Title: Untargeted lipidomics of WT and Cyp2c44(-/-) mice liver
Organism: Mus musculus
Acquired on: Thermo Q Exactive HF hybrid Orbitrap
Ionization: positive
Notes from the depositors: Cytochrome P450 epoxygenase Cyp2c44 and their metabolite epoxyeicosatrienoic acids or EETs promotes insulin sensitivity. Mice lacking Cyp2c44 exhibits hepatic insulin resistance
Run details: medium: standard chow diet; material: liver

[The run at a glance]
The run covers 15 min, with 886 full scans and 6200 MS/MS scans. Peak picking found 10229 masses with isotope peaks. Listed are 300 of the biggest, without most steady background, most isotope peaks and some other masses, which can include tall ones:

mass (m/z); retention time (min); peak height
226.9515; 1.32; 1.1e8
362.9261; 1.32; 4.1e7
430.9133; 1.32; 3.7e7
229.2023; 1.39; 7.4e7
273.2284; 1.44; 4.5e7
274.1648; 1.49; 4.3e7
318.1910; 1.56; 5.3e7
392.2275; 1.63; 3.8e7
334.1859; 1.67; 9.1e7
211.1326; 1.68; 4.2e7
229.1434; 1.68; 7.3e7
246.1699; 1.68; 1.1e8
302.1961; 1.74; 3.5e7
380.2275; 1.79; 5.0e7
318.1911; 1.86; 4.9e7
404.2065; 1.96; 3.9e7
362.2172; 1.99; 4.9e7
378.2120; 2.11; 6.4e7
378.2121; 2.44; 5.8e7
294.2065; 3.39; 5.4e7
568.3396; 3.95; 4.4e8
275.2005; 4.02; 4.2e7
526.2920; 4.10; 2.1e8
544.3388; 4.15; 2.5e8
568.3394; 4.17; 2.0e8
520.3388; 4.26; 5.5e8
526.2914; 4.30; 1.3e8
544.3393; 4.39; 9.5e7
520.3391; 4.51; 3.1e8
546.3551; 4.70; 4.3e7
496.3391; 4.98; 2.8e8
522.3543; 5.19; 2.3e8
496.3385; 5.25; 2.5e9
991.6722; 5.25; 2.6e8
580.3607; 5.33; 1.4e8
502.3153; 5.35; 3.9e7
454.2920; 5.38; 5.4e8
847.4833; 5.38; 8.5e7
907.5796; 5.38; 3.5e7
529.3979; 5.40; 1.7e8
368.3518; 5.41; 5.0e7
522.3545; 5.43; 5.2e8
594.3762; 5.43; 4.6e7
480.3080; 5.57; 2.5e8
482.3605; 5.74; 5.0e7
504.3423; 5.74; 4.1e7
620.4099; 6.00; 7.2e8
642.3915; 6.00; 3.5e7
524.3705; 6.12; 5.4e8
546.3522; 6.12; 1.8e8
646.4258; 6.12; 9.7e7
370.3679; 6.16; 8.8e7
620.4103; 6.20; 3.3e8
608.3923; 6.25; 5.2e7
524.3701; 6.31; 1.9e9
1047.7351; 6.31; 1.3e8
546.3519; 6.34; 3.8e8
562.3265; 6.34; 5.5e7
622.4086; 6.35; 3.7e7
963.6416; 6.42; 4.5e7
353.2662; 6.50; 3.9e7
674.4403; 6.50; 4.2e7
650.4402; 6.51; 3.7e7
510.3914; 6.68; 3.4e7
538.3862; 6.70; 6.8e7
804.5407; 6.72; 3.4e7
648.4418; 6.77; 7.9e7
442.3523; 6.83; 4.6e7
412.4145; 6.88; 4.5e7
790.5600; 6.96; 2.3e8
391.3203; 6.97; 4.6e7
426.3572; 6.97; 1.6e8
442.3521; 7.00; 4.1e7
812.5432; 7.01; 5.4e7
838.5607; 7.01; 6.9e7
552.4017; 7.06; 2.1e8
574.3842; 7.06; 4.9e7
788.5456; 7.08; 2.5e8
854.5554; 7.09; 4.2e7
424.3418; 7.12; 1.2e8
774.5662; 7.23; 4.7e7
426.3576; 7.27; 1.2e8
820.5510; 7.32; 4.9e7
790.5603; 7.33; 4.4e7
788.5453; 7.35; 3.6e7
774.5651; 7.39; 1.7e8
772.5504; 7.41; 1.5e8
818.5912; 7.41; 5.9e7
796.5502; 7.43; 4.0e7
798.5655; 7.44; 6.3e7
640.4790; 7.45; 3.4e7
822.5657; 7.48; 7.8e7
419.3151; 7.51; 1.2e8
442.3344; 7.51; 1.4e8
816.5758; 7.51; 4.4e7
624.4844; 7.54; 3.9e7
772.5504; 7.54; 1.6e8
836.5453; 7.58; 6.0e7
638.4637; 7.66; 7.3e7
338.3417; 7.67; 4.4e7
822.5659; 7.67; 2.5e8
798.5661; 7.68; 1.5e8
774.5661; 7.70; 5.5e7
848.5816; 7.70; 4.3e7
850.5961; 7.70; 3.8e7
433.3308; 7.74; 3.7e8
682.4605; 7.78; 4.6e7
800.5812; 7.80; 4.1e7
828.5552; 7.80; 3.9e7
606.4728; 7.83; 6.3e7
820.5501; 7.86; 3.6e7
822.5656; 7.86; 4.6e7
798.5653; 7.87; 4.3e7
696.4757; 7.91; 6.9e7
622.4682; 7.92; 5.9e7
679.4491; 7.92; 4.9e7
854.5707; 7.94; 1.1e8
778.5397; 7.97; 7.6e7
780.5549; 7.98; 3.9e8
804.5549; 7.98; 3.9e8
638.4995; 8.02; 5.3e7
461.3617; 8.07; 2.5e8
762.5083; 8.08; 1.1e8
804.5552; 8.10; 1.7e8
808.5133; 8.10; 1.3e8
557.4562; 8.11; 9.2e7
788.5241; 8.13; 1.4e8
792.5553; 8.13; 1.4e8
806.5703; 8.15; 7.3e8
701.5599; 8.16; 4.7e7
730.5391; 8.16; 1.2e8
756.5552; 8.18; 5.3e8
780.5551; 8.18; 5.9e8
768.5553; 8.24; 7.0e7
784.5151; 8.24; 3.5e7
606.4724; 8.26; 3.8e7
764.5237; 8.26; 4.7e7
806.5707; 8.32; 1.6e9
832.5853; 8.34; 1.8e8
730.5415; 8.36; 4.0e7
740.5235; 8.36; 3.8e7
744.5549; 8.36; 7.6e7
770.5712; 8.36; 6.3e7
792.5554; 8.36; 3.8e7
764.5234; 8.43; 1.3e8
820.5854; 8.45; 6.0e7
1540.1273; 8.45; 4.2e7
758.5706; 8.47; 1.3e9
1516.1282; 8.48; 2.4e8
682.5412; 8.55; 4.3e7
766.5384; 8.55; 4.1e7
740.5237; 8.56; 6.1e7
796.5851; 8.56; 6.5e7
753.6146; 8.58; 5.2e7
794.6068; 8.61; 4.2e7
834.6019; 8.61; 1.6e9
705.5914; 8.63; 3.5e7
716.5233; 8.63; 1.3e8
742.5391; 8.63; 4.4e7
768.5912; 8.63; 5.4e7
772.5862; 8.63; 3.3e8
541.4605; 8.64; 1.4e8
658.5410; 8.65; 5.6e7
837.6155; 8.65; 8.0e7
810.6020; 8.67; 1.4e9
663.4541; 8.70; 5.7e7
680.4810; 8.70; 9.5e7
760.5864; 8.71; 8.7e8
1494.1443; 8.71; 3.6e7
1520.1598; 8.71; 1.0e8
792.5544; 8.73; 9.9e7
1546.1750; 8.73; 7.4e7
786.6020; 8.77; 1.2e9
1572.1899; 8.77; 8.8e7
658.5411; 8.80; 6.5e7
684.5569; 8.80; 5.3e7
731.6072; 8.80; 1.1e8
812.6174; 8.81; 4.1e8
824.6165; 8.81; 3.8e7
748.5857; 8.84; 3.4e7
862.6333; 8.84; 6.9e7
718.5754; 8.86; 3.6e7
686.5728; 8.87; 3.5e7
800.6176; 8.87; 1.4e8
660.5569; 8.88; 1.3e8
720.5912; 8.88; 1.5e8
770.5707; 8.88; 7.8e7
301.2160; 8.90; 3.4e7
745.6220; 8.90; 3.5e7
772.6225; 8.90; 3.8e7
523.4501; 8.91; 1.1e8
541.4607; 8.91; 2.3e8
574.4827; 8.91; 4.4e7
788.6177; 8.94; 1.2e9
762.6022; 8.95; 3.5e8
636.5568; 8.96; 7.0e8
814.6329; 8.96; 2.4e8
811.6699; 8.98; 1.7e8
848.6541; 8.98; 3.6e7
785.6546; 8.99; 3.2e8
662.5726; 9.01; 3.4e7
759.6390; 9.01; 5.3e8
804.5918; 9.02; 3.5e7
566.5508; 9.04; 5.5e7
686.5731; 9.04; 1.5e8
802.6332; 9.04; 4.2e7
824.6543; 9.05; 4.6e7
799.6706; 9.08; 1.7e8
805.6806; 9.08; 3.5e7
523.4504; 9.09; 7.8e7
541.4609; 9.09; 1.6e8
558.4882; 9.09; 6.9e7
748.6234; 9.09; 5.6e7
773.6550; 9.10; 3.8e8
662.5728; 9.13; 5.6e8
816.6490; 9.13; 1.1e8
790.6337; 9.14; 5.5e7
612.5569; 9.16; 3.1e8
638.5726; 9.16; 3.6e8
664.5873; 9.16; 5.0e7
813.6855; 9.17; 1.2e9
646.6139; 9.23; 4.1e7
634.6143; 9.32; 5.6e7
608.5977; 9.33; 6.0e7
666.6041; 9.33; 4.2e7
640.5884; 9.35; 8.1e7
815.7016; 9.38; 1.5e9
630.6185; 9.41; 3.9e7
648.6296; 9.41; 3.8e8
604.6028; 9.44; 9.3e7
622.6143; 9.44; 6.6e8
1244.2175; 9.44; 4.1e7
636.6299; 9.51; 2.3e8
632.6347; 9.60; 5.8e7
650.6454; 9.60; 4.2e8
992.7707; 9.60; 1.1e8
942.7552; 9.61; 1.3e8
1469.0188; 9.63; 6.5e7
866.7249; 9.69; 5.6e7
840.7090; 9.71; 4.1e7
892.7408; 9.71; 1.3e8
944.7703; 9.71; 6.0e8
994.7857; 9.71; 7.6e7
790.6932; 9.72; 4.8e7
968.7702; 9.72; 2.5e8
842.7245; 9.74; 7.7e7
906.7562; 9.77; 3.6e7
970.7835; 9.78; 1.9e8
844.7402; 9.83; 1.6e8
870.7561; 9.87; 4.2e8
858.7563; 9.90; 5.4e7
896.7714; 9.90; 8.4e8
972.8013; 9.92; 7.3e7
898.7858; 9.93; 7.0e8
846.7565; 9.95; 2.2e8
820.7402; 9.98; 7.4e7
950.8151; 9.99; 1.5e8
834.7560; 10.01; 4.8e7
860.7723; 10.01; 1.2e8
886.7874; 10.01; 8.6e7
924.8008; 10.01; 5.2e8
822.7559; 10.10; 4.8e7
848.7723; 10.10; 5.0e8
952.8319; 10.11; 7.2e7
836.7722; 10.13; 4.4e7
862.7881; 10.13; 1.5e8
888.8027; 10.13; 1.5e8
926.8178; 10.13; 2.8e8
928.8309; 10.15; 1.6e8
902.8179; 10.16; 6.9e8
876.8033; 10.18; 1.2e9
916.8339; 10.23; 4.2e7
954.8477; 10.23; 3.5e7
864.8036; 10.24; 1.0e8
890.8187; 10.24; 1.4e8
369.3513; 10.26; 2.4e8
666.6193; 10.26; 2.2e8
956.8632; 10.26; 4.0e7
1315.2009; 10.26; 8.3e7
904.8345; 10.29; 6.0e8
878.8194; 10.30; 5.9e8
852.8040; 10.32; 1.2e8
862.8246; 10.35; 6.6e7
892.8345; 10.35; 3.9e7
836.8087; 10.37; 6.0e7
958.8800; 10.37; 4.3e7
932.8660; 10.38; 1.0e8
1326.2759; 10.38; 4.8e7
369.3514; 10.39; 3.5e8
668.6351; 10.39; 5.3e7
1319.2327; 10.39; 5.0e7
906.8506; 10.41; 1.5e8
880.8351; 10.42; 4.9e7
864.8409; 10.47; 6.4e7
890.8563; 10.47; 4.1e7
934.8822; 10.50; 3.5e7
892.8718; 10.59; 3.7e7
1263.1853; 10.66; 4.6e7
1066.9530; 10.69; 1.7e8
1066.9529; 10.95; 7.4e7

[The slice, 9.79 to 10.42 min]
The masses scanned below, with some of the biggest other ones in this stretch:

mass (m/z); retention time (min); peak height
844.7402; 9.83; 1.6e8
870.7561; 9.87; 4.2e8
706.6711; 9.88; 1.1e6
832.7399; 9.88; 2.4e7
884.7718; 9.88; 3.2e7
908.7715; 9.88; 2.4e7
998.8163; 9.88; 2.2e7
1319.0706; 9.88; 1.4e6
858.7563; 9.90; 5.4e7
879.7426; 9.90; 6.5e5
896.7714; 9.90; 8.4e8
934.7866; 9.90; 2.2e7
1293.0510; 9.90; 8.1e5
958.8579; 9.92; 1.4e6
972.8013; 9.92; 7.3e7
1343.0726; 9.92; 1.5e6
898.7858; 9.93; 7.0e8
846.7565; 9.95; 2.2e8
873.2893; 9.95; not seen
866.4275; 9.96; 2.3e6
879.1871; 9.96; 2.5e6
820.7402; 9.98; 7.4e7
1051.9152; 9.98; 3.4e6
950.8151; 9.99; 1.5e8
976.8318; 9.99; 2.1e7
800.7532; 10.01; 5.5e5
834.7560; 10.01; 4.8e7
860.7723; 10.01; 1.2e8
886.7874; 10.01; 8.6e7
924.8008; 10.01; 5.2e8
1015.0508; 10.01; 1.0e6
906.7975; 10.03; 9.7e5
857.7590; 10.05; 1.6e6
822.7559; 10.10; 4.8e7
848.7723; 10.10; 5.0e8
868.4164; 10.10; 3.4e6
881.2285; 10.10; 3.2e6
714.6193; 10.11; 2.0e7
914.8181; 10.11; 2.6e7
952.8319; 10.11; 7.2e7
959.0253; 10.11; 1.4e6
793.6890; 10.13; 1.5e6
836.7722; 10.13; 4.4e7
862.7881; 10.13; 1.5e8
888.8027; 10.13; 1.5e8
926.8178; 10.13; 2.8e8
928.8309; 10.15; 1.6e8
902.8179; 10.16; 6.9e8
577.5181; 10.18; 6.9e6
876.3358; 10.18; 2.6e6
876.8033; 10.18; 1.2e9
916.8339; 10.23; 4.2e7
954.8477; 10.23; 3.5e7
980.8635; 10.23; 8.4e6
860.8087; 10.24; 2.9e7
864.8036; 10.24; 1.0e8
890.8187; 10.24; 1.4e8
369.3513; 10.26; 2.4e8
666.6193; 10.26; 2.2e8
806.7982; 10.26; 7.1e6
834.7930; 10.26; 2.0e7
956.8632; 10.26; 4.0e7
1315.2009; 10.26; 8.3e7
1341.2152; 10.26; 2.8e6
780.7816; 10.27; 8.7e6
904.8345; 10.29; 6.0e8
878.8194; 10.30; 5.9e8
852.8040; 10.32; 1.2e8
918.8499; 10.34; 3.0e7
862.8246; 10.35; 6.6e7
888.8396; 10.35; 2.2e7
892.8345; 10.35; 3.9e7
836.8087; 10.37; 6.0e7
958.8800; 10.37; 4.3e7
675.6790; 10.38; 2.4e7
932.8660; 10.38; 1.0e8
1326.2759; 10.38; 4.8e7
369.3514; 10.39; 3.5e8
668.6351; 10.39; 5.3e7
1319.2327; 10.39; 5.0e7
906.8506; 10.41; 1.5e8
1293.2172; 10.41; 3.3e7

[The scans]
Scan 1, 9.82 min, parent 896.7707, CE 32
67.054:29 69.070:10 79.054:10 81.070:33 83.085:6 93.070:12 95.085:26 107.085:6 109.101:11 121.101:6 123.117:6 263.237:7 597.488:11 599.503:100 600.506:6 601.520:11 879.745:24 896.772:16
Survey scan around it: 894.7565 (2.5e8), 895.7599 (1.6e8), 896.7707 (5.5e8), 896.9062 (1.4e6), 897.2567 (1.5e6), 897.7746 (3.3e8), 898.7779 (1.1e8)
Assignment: triacylglycerol; TG 54:6; C57H98O6; [M+NH4]+. Only the total of carbons and double bonds is known.
Peak formulas, by exact mass: 896.772: C57H102NO6+ precursor | 879.745: C57H99O6+ (loss of NH3) | 601.520: C39H69O4+ | 599.503: C39H67O4+ | 597.488: C39H65O4+ | 263.237: C18H31O+ | 109.101: C8H13+ | 107.085: C8H11+ | 95.085: C7H11+ | 93.070: C7H9+ | 83.085: C6H11+ | 81.070: C6H9+ | 79.054: C6H7+ | 69.070: C5H9+ | 67.054: C5H7+

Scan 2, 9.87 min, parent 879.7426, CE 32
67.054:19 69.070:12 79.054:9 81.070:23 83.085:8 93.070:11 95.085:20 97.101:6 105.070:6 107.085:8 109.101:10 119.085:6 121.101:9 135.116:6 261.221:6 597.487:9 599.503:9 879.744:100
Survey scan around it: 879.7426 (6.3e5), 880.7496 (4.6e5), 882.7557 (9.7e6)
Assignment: Elutes with scan 1, and the two masses fit one molecule, C57H98O6, as [M+NH4]+ there and [M+H]+ here. From this scan alone: Likely formula C55H100O6 ([M+Na]+, ion C55H100NaO6+). (p = 0.89). Likely class: Glycerolipids.
Peak formulas, by exact mass: 879.744: C55H100NaO6+ precursor | 261.221: C18H29O+ | 135.116: C10H15+ | 119.085: C9H11+ | 109.101: C8H13+ | 107.085: C8H11+ | 105.070: C8H9+ | 97.101: C7H13+ | 95.085: C7H11+ | 93.070: C7H9+ | 83.085: C6H11+ | 81.070: C6H9+ | 79.054: C6H7+ | 69.070: C5H9+ | 67.054: C5H7+

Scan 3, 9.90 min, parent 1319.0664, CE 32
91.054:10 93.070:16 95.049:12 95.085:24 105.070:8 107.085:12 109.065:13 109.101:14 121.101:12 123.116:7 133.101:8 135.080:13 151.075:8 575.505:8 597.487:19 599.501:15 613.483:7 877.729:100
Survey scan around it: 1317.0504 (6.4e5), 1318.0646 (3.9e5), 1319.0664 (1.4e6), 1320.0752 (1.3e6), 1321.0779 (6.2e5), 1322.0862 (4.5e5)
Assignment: Small ions: 133.101 C10H13+, 109.101 C8H13+, 107.085 C8H11+, 105.070 C8H9+, 95.085 C7H11+, 93.070 C7H9+, 91.054 C7H7+.

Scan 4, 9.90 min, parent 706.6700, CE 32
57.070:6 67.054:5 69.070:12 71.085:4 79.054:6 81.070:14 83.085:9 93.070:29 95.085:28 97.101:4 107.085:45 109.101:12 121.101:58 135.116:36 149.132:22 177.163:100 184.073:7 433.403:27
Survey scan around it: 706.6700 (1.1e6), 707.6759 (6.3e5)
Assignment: Best ion formula, uncertain: C45H88NO4+. This ion alone may not settle the call. (p = 0.62).
Peak formulas, by exact mass: 433.403: C29H53O2+ | 177.163: C13H21+ | 149.132: C11H17+ | 135.116: C10H15+ | 109.101: C8H13+ | 107.085: C8H11+ | 97.101: C7H13+ | 95.085: C7H11+ | 93.070: C7H9+ | 83.085: C6H11+ | 81.070: C6H9+ | 79.054: C6H7+ | 71.085: C5H11+ | 69.070: C5H9+ | 67.054: C5H7+ | 57.070: C4H9+

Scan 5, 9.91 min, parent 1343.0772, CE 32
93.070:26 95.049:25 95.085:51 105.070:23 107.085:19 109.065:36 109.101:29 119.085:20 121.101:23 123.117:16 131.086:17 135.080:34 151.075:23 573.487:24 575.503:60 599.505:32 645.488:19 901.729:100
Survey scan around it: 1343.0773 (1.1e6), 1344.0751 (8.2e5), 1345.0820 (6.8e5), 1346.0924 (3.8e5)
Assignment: Small ions: 131.086 C10H11+, 119.085 C9H11+, 109.101 C8H13+, 107.085 C8H11+, 105.070 C8H9+, 95.085 C7H11+, 93.070 C7H9+.

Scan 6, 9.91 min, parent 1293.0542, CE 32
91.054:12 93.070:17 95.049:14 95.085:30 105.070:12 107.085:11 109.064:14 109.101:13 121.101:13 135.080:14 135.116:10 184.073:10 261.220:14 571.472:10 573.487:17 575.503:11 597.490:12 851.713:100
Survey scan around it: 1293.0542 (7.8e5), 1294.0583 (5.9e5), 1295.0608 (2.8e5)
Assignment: Small ions: 135.116 C10H15+, 109.101 C8H13+, 107.085 C8H11+, 105.070 C8H9+, 95.085 C7H11+, 93.070 C7H9+, 91.054 C7H7+.

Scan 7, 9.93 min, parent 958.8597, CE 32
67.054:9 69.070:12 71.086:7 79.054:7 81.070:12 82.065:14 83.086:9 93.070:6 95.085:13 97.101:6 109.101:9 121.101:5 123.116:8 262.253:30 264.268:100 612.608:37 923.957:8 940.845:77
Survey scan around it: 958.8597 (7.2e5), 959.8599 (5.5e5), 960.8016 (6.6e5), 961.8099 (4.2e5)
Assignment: Losses from the precursor: H2O to 940.845. Small ions: 109.101 C8H13+, 97.101 C7H13+, 95.085 C7H11+, 93.070 C7H9+, 83.086 C6H11+, 82.065 C5H8N+, 81.070 C6H9+, 79.054 C6H7+, 71.086 C5H11+, 69.070 C5H9+, 67.054 C5H7+.

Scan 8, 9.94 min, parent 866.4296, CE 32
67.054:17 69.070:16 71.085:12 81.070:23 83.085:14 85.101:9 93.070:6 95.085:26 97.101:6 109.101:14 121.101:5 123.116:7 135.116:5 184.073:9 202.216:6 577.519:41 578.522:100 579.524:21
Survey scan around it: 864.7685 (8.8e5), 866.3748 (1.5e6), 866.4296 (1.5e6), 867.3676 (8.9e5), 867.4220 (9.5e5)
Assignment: Small ions: 109.101 C8H13+, 97.101 C7H13+, 95.085 C7H11+, 93.070 C7H9+, 85.101 C6H13+, 83.085 C6H11+, 81.070 C6H9+, 71.085 C5H11+, 69.070 C5H9+, 67.054 C5H7+.

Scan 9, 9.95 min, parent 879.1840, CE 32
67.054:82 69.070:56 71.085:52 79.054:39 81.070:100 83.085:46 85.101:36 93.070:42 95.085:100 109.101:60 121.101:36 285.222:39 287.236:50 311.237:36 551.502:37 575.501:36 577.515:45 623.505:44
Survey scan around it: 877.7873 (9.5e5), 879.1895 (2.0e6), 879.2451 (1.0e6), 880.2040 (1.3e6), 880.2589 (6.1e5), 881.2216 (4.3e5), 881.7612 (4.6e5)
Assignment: Small ions: 109.101 C8H13+, 95.085 C7H11+, 93.070 C7H9+, 85.101 C6H13+, 83.085 C6H11+, 81.070 C6H9+, 79.054 C6H7+, 71.085 C5H11+, 69.070 C5H9+, 67.054 C5H7+.

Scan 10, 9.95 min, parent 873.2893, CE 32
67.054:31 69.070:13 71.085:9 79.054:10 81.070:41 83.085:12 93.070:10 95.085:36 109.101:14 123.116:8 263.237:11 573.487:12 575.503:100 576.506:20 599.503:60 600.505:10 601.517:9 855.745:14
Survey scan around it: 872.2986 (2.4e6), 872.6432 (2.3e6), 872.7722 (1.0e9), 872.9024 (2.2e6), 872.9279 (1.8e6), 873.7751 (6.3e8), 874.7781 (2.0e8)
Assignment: Small ions: 109.101 C8H13+, 95.085 C7H11+, 93.070 C7H9+, 83.085 C6H11+, 81.070 C6H9+, 79.054 C6H7+, 71.085 C5H11+, 69.070 C5H9+, 67.054 C5H7+.

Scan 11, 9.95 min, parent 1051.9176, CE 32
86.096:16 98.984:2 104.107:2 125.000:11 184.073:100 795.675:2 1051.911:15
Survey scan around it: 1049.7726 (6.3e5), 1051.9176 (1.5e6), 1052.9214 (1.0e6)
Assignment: Likely formula C63H120NO7P ([M+NH4]+, ion C63H124N2O7P+). (p = 0.72).
Peak formulas, by exact mass: 1051.911: C63H124N2O7P+ precursor | 184.073: C5H15NO4P+ | 125.000: C2H6O4P+ | 86.096: C5H12N+
Candidates for C63H123N2O7P [M+H]+, with the chance of each: CCCCCCCCC=CCCCCCCCCCCCCCC(=O)OC(C=CCCCCCCCCCCCCC)C(COP(=O)([O-])OCC[N+](C)(C)C)NC(=O)CCCCCCCCCCCCCCC (0.06) | CCCCCCCCC=CCCCCCCCCCCCC(=O)OC(C=CCCCCCCCCCCCCC)C(COP(=O)([O-])OCC[N+](C)(C)C)NC(=O)CCCCCCCCCCCCCCCCC (0.04) | none of these (0.90)

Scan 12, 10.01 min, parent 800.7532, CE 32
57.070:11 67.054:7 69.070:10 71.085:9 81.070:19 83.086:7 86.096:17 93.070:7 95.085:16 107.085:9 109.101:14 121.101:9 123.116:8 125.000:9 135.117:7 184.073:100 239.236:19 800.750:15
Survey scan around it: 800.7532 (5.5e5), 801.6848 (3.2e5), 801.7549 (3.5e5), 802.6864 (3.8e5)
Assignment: Small ions: 135.117 C10H15+, 109.101 C8H13+, 107.085 C8H11+, 95.085 C7H11+, 93.070 C7H9+, 86.096 C5H12N+, 83.086 C6H11+, 81.070 C6H9+, 71.085 C5H11+, 69.070 C5H9+, 67.054 C5H7+, 57.070 C4H9+.

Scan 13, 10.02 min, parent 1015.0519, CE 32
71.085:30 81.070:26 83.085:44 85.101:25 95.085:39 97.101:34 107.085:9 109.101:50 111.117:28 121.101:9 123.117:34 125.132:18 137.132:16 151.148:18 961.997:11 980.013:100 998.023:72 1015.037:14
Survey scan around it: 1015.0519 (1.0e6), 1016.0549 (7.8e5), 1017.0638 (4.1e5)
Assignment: Best ion formula, uncertain: C68H136NO3+. (p = 0.56).
Peak formulas, by exact mass: 998.023: C68H133O3+ (loss of NH3) | 980.013: C68H131O2+ (loss of H2O + NH3) | 961.997: C68H129O+ (loss of 2 H2O + NH3) | 151.148: C11H19+ | 137.132: C10H17+ | 125.132: C9H17+ | 111.117: C8H15+ | 109.101: C8H13+ | 107.085: C8H11+ | 97.101: C7H13+ | 95.085: C7H11+ | 85.101: C6H13+ | 83.085: C6H11+ | 81.070: C6H9+ | 71.085: C5H11+

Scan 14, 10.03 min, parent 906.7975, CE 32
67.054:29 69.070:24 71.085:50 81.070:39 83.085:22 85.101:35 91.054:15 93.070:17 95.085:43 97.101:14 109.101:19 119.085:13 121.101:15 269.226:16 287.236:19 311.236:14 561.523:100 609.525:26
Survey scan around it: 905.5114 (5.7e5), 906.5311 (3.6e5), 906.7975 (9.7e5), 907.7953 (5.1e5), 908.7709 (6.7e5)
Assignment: Best ion formula, uncertain: C59H104NO5+. This ion alone may not settle the call. (p = 0.79).
Peak formulas, by exact mass: 609.525: C41H69O3+ | 561.523: C37H69O3+ | 311.236: C22H31O+ | 287.236: C20H31O+ | 269.226: C20H29+ | 119.085: C9H11+ | 109.101: C8H13+ | 97.101: C7H13+ | 95.085: C7H11+ | 93.070: C7H9+ | 91.054: C7H7+ | 85.101: C6H13+ | 83.085: C6H11+ | 81.070: C6H9+ | 71.085: C5H11+ | 69.070: C5H9+ | 67.054: C5H7+

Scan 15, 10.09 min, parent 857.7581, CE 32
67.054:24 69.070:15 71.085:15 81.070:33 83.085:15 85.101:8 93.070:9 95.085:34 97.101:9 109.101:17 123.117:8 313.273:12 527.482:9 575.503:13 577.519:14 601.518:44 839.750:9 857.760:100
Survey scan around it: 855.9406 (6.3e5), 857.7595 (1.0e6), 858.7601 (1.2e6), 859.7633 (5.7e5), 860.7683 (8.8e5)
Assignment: Likely formula C55H100O6 ([M+H]+, ion C55H101O6+). (p = 0.84).
Peak formulas, by exact mass: 857.760: C55H101O6+ precursor | 839.750: C55H99O5+ (loss of H2O) | 601.518: C39H69O4+ | 577.519: C37H69O4+ | 575.503: C37H67O4+ | 527.482: C36H63O2+ | 313.273: C19H37O3+ | 109.101: C8H13+ | 97.101: C7H13+ | 95.085: C7H11+ | 93.070: C7H9+ | 85.101: C6H13+ | 83.085: C6H11+ | 81.070: C6H9+ | 71.085: C5H11+ | 69.070: C5H9+ | 67.054: C5H7+

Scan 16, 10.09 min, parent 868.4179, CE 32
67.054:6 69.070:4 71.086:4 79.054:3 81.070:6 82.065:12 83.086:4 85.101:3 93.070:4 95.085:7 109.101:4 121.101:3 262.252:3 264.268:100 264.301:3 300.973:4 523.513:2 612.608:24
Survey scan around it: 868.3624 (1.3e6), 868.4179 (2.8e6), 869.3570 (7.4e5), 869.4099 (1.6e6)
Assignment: Small ions: 95.085 C7H11+, 82.065 C5H8N+, 81.070 C6H9+, 67.054 C5H7+.

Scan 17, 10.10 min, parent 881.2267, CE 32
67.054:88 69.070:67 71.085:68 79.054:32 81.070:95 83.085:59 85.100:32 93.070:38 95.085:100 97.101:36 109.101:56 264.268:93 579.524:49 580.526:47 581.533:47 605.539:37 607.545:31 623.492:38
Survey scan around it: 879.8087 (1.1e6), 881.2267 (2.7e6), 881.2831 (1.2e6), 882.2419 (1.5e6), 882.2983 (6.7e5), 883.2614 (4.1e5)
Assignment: Small ions: 109.101 C8H13+, 97.101 C7H13+, 95.085 C7H11+, 93.070 C7H9+, 85.100 C6H13+, 83.085 C6H11+, 81.070 C6H9+, 79.054 C6H7+, 71.085 C5H11+, 69.070 C5H9+, 67.054 C5H7+.

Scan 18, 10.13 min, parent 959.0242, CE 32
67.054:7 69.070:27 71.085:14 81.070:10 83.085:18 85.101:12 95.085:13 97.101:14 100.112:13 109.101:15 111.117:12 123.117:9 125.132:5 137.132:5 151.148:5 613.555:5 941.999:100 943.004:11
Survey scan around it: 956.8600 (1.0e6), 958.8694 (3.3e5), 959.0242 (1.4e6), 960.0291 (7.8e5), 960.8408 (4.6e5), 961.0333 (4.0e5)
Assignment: Losses from the precursor: NH3 to 941.999. Small ions: 111.117 C8H15+, 109.101 C8H13+, 100.112 C6H14N+, 97.101 C7H13+, 95.085 C7H11+, 85.101 C6H13+, 83.085 C6H11+, 81.070 C6H9+, 71.085 C5H11+, 69.070 C5H9+, 67.054 C5H7+.

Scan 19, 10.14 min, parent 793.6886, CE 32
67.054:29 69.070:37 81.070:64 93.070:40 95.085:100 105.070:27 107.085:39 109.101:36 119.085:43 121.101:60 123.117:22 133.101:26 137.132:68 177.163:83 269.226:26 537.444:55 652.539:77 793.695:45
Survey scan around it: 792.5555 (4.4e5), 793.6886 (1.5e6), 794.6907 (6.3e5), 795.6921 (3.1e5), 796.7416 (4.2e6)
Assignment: Small ions: 137.132 C10H17+, 133.101 C10H13+, 119.085 C9H11+, 109.101 C8H13+, 107.085 C8H11+, 105.070 C8H9+, 95.085 C7H11+, 93.070 C7H9+, 81.070 C6H9+, 69.070 C5H9+, 67.054 C5H7+.

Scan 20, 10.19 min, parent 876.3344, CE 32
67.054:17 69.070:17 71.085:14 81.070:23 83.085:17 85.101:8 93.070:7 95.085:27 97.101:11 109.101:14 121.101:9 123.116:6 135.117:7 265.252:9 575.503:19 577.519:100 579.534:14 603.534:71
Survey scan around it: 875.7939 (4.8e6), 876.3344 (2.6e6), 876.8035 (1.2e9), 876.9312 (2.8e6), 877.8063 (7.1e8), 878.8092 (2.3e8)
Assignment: Small ions: 135.117 C10H15+, 109.101 C8H13+, 97.101 C7H13+, 95.085 C7H11+, 93.070 C7H9+, 85.101 C6H13+, 83.085 C6H11+, 81.070 C6H9+, 71.085 C5H11+, 69.070 C5H9+, 67.054 C5H7+. The spectrum may be mixed.

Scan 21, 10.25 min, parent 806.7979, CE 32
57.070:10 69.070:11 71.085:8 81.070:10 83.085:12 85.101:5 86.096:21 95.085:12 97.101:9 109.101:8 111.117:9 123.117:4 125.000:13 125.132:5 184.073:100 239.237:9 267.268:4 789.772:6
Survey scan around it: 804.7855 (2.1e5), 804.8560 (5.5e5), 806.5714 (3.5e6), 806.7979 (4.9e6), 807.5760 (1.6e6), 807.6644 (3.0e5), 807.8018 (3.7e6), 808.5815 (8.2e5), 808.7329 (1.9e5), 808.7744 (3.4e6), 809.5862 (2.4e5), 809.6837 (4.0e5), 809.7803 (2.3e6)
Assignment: Small ions: 125.132 C9H17+, 111.117 C8H15+, 109.101 C8H13+, 97.101 C7H13+, 95.085 C7H11+, 86.096 C5H12N+, 85.101 C6H13+, 83.085 C6H11+, 81.070 C6H9+, 71.085 C5H11+, 69.070 C5H9+, 57.070 C4H9+.

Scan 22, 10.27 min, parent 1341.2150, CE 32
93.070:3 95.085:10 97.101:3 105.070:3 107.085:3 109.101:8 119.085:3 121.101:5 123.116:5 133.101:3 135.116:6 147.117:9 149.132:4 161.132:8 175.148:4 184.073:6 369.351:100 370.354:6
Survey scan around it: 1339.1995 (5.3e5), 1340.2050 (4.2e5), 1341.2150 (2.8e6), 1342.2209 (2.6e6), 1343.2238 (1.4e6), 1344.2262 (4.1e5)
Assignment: Small ions: 161.132 C12H17+, 147.117 C11H15+, 135.116 C10H15+, 109.101 C8H13+, 95.085 C7H11+.

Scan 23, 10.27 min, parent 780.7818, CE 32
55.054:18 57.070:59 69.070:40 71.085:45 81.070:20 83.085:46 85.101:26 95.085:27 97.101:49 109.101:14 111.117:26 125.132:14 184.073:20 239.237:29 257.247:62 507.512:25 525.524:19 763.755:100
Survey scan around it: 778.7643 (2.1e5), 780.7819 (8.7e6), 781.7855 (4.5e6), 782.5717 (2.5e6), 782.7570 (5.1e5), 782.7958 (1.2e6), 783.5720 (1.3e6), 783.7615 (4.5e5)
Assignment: Likely formula C50H98O4 ([M+NH4]+, ion C50H102NO4+). (p = 0.93).
Peak formulas, by exact mass: 763.755: C50H99O4+ (loss of NH3) | 525.524: C34H69O3+ | 507.512: C34H67O2+ | 257.247: C16H33O2+ | 239.237: C16H31O+ | 125.132: C9H17+ | 111.117: C8H15+ | 109.101: C8H13+ | 97.101: C7H13+ | 95.085: C7H11+ | 85.101: C6H13+ | 83.085: C6H11+ | 81.070: C6H9+ | 71.085: C5H11+ | 69.070: C5H9+ | 57.070: C4H9+ | 55.054: C4H7+

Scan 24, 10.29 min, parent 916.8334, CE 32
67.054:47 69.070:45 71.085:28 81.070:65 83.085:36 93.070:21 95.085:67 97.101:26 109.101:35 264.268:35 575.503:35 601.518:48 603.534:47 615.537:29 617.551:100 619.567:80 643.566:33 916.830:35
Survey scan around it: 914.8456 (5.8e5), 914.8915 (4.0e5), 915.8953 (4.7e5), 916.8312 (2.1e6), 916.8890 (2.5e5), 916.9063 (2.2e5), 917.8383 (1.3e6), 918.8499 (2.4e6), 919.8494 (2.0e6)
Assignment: Ion formula C58H110NO6+; adduct and structure open. (p = 1.00). Likely class: Glycerolipids.
Peak formulas, by exact mass: 916.830: C58H110NO6+ precursor | 643.566: C42H75O4+ | 619.567: C40H75O4+ | 617.551: C40H73O4+ | 615.537: C40H71O4+ | 603.534: C39H71O4+ | 601.518: C39H69O4+ | 575.503: C37H67O4+ | 264.268: C18H34N+ | 109.101: C8H13+ | 97.101: C7H13+ | 95.085: C7H11+ | 93.070: C7H9+ | 83.085: C6H11+ | 81.070: C6H9+ | 71.085: C5H11+ | 69.070: C5H9+ | 67.054: C5H7+

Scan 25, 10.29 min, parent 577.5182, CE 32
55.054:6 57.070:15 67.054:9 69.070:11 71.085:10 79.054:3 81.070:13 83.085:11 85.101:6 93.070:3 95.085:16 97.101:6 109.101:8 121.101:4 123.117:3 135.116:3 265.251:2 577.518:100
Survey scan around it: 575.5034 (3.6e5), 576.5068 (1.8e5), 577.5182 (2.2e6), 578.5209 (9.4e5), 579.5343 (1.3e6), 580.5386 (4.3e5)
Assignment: Ion formula C37H69O4+; adduct and structure open. (p = 1.00). Likely class: Glycerolipids.
Peak formulas, by exact mass: 577.518: C37H69O4+ precursor | 265.251: C18H33O+ | 135.116: C10H15+ | 109.101: C8H13+ | 97.101: C7H13+ | 95.085: C7H11+ | 93.070: C7H9+ | 85.101: C6H13+ | 83.085: C6H11+ | 81.070: C6H9+ | 79.054: C6H7+ | 71.085: C5H11+ | 69.070: C5H9+ | 67.054: C5H7+ | 57.070: C4H9+ | 55.054: C4H7+

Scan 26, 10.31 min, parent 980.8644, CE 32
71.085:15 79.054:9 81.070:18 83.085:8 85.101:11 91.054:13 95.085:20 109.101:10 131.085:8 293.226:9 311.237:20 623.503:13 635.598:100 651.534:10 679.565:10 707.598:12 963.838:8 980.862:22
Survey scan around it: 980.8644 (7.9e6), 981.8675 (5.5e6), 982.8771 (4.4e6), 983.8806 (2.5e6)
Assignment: [M+NH4]+ of TG 60:6, C63H110O6 (rule-based lipid annotation).
Peak formulas, by exact mass: 980.862: C63H114NO6+ precursor | 963.838: C63H111O6+ (loss of NH3) | 707.598: C47H79O4+ | 679.565: C45H75O4+ | 651.534: C43H71O4+ | 635.598: C41H79O4+ | 623.503: C41H67O4+ | 311.237: C22H31O+ | 293.226: C22H29+ | 131.085: C10H11+ | 109.101: C8H13+ | 95.085: C7H11+ | 91.054: C7H7+ | 85.101: C6H13+ | 83.085: C6H11+ | 81.070: C6H9+ | 79.054: C6H7+ | 71.085: C5H11+

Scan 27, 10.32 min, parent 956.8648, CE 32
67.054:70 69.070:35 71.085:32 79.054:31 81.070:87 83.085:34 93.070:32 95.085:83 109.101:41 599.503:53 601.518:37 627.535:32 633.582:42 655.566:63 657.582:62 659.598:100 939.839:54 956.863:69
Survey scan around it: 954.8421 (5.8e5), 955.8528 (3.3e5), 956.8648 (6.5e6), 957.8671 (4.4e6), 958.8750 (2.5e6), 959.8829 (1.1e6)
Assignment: [M+NH4]+ of TG 58:4, C61H110O6 (rule-based lipid annotation). Only the total of carbons and double bonds is known.
Peak formulas, by exact mass: 956.863: C61H114NO6+ precursor | 939.839: C61H111O6+ (loss of NH3) | 659.598: C43H79O4+ | 657.582: C43H77O4+ | 655.566: C43H75O4+ | 633.582: C41H77O4+ | 627.535: C41H71O4+ | 601.518: C39H69O4+ | 599.503: C39H67O4+ | 109.101: C8H13+ | 95.085: C7H11+ | 93.070: C7H9+ | 83.085: C6H11+ | 81.070: C6H9+ | 79.054: C6H7+ | 71.085: C5H11+ | 69.070: C5H9+ | 67.054: C5H7+

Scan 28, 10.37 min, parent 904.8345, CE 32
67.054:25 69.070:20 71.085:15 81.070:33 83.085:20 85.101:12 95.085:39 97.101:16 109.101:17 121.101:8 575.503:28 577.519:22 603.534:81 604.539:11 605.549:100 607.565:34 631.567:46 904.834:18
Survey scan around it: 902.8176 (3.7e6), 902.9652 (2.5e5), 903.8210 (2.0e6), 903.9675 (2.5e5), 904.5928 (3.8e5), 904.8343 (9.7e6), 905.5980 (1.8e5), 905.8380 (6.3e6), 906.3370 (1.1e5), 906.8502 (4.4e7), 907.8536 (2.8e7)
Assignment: triacylglycerol; TG 54:2; C57H106O6; [M+NH4]+.
Peak formulas, by exact mass: 904.834: C57H110NO6+ precursor | 631.567: C41H75O4+ | 607.565: C39H75O4+ | 605.549: C39H73O4+ | 603.534: C39H71O4+ | 577.519: C37H69O4+ | 575.503: C37H67O4+ | 109.101: C8H13+ | 97.101: C7H13+ | 95.085: C7H11+ | 85.101: C6H13+ | 83.085: C6H11+ | 81.070: C6H9+ | 71.085: C5H11+ | 69.070: C5H9+ | 67.054: C5H7+

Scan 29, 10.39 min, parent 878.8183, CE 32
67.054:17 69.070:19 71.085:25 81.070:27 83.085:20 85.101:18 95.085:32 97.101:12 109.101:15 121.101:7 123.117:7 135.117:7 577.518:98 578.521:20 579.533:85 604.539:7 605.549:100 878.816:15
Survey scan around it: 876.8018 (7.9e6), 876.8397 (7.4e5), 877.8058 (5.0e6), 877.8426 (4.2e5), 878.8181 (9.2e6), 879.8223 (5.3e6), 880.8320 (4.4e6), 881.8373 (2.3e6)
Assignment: [M+NH4]+ of TG 52:1, C55H104O6 (rule-based lipid annotation).
Peak formulas, by exact mass: 878.816: C55H108NO6+ precursor | 605.549: C39H73O4+ | 579.533: C37H71O4+ | 577.518: C37H69O4+ | 135.117: C10H15+ | 109.101: C8H13+ | 97.101: C7H13+ | 95.085: C7H11+ | 85.101: C6H13+ | 83.085: C6H11+ | 81.070: C6H9+ | 71.085: C5H11+ | 69.070: C5H9+ | 67.054: C5H7+

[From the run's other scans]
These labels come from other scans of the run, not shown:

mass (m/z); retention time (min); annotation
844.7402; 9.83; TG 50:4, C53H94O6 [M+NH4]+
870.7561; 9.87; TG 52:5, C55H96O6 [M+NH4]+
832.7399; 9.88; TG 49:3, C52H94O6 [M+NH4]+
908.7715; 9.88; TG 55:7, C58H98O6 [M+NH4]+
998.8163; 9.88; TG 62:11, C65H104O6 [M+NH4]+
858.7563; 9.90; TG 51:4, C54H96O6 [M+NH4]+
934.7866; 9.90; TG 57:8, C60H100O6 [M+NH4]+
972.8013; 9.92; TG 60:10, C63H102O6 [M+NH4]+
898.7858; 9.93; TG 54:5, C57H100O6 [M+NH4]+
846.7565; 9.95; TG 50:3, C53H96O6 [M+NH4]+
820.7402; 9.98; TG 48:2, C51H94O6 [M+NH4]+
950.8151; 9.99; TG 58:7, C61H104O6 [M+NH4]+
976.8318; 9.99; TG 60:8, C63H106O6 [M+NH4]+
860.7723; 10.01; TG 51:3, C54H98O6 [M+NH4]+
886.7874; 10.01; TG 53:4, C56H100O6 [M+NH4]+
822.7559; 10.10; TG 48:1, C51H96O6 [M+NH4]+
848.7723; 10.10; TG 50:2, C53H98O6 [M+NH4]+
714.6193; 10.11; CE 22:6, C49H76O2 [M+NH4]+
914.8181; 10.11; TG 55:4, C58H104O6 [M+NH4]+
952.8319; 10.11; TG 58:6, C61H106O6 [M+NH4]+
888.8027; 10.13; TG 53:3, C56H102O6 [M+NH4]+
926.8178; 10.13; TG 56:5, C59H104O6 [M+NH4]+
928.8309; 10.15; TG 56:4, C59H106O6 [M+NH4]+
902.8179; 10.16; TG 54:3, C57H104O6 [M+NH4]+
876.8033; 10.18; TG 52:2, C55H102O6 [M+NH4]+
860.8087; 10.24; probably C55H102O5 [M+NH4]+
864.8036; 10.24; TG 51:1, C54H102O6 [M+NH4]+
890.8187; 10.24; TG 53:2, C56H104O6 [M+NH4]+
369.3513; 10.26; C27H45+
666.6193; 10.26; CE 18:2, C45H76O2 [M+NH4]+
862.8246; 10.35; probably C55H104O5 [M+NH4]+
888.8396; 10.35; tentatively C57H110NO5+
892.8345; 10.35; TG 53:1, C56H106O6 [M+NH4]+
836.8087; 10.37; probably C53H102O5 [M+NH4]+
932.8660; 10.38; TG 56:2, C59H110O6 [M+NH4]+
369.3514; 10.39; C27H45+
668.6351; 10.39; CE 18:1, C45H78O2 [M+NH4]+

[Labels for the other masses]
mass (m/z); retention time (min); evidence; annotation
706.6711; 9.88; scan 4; tentatively C45H88NO4+
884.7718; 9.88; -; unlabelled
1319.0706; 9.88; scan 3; unlabelled
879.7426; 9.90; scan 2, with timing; probably C55H100O6 [M+Na]+, though it may just be [M+H]+ of the molecule that gives 896.7714 (TG 54:6)
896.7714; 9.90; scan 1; TG 54:6, C57H98O6 [M+NH4]+
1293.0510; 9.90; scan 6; unlabelled
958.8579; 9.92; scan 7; unlabelled
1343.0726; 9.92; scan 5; unlabelled
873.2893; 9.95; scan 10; unlabelled
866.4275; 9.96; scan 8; unlabelled
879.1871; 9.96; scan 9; unlabelled
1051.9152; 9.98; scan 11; probably C63H120NO7P [M+NH4]+
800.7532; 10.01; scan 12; unlabelled
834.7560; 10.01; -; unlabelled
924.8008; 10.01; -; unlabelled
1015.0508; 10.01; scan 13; tentatively C68H136NO3+
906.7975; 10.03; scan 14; tentatively C59H104NO5+
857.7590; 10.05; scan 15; probably C55H100O6 [M+H]+
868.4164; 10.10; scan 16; unlabelled
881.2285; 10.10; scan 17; unlabelled
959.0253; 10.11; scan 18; unlabelled
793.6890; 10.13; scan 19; unlabelled
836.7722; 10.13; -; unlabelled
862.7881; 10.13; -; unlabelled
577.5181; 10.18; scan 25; C37H69O4+
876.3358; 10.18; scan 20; unlabelled
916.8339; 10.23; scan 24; C58H110NO6+
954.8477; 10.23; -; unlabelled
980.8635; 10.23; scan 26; TG 60:6, C63H110O6 [M+NH4]+
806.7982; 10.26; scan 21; unlabelled
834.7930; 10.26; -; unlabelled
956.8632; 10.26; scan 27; TG 58:4, C61H110O6 [M+NH4]+
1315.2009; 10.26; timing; probably [2M+NH4]+ of the molecule that gives 666.6193 (CE 18:2)
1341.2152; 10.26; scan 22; unlabelled
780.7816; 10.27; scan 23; probably C50H98O4 [M+NH4]+
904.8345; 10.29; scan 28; TG 54:2, C57H106O6 [M+NH4]+
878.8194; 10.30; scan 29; TG 52:1, C55H104O6 [M+NH4]+
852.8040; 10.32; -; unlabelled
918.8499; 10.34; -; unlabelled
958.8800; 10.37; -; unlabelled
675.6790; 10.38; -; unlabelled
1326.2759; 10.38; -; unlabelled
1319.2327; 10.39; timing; probably [2M+NH4]+ of the molecule that gives 668.6351 (CE 18:1)
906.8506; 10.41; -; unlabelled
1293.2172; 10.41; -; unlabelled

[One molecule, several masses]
- At 10.26 min, 2 masses probably come from one molecule, CE 18:2 (C45H76O2): 666.6193 [M+NH4]+ and 1315.2009 [2M+NH4]+.
- At 10.39 min, 2 masses probably come from one molecule, CE 18:1 (C45H78O2): 668.6351 [M+NH4]+ and 1319.2327 [2M+NH4]+.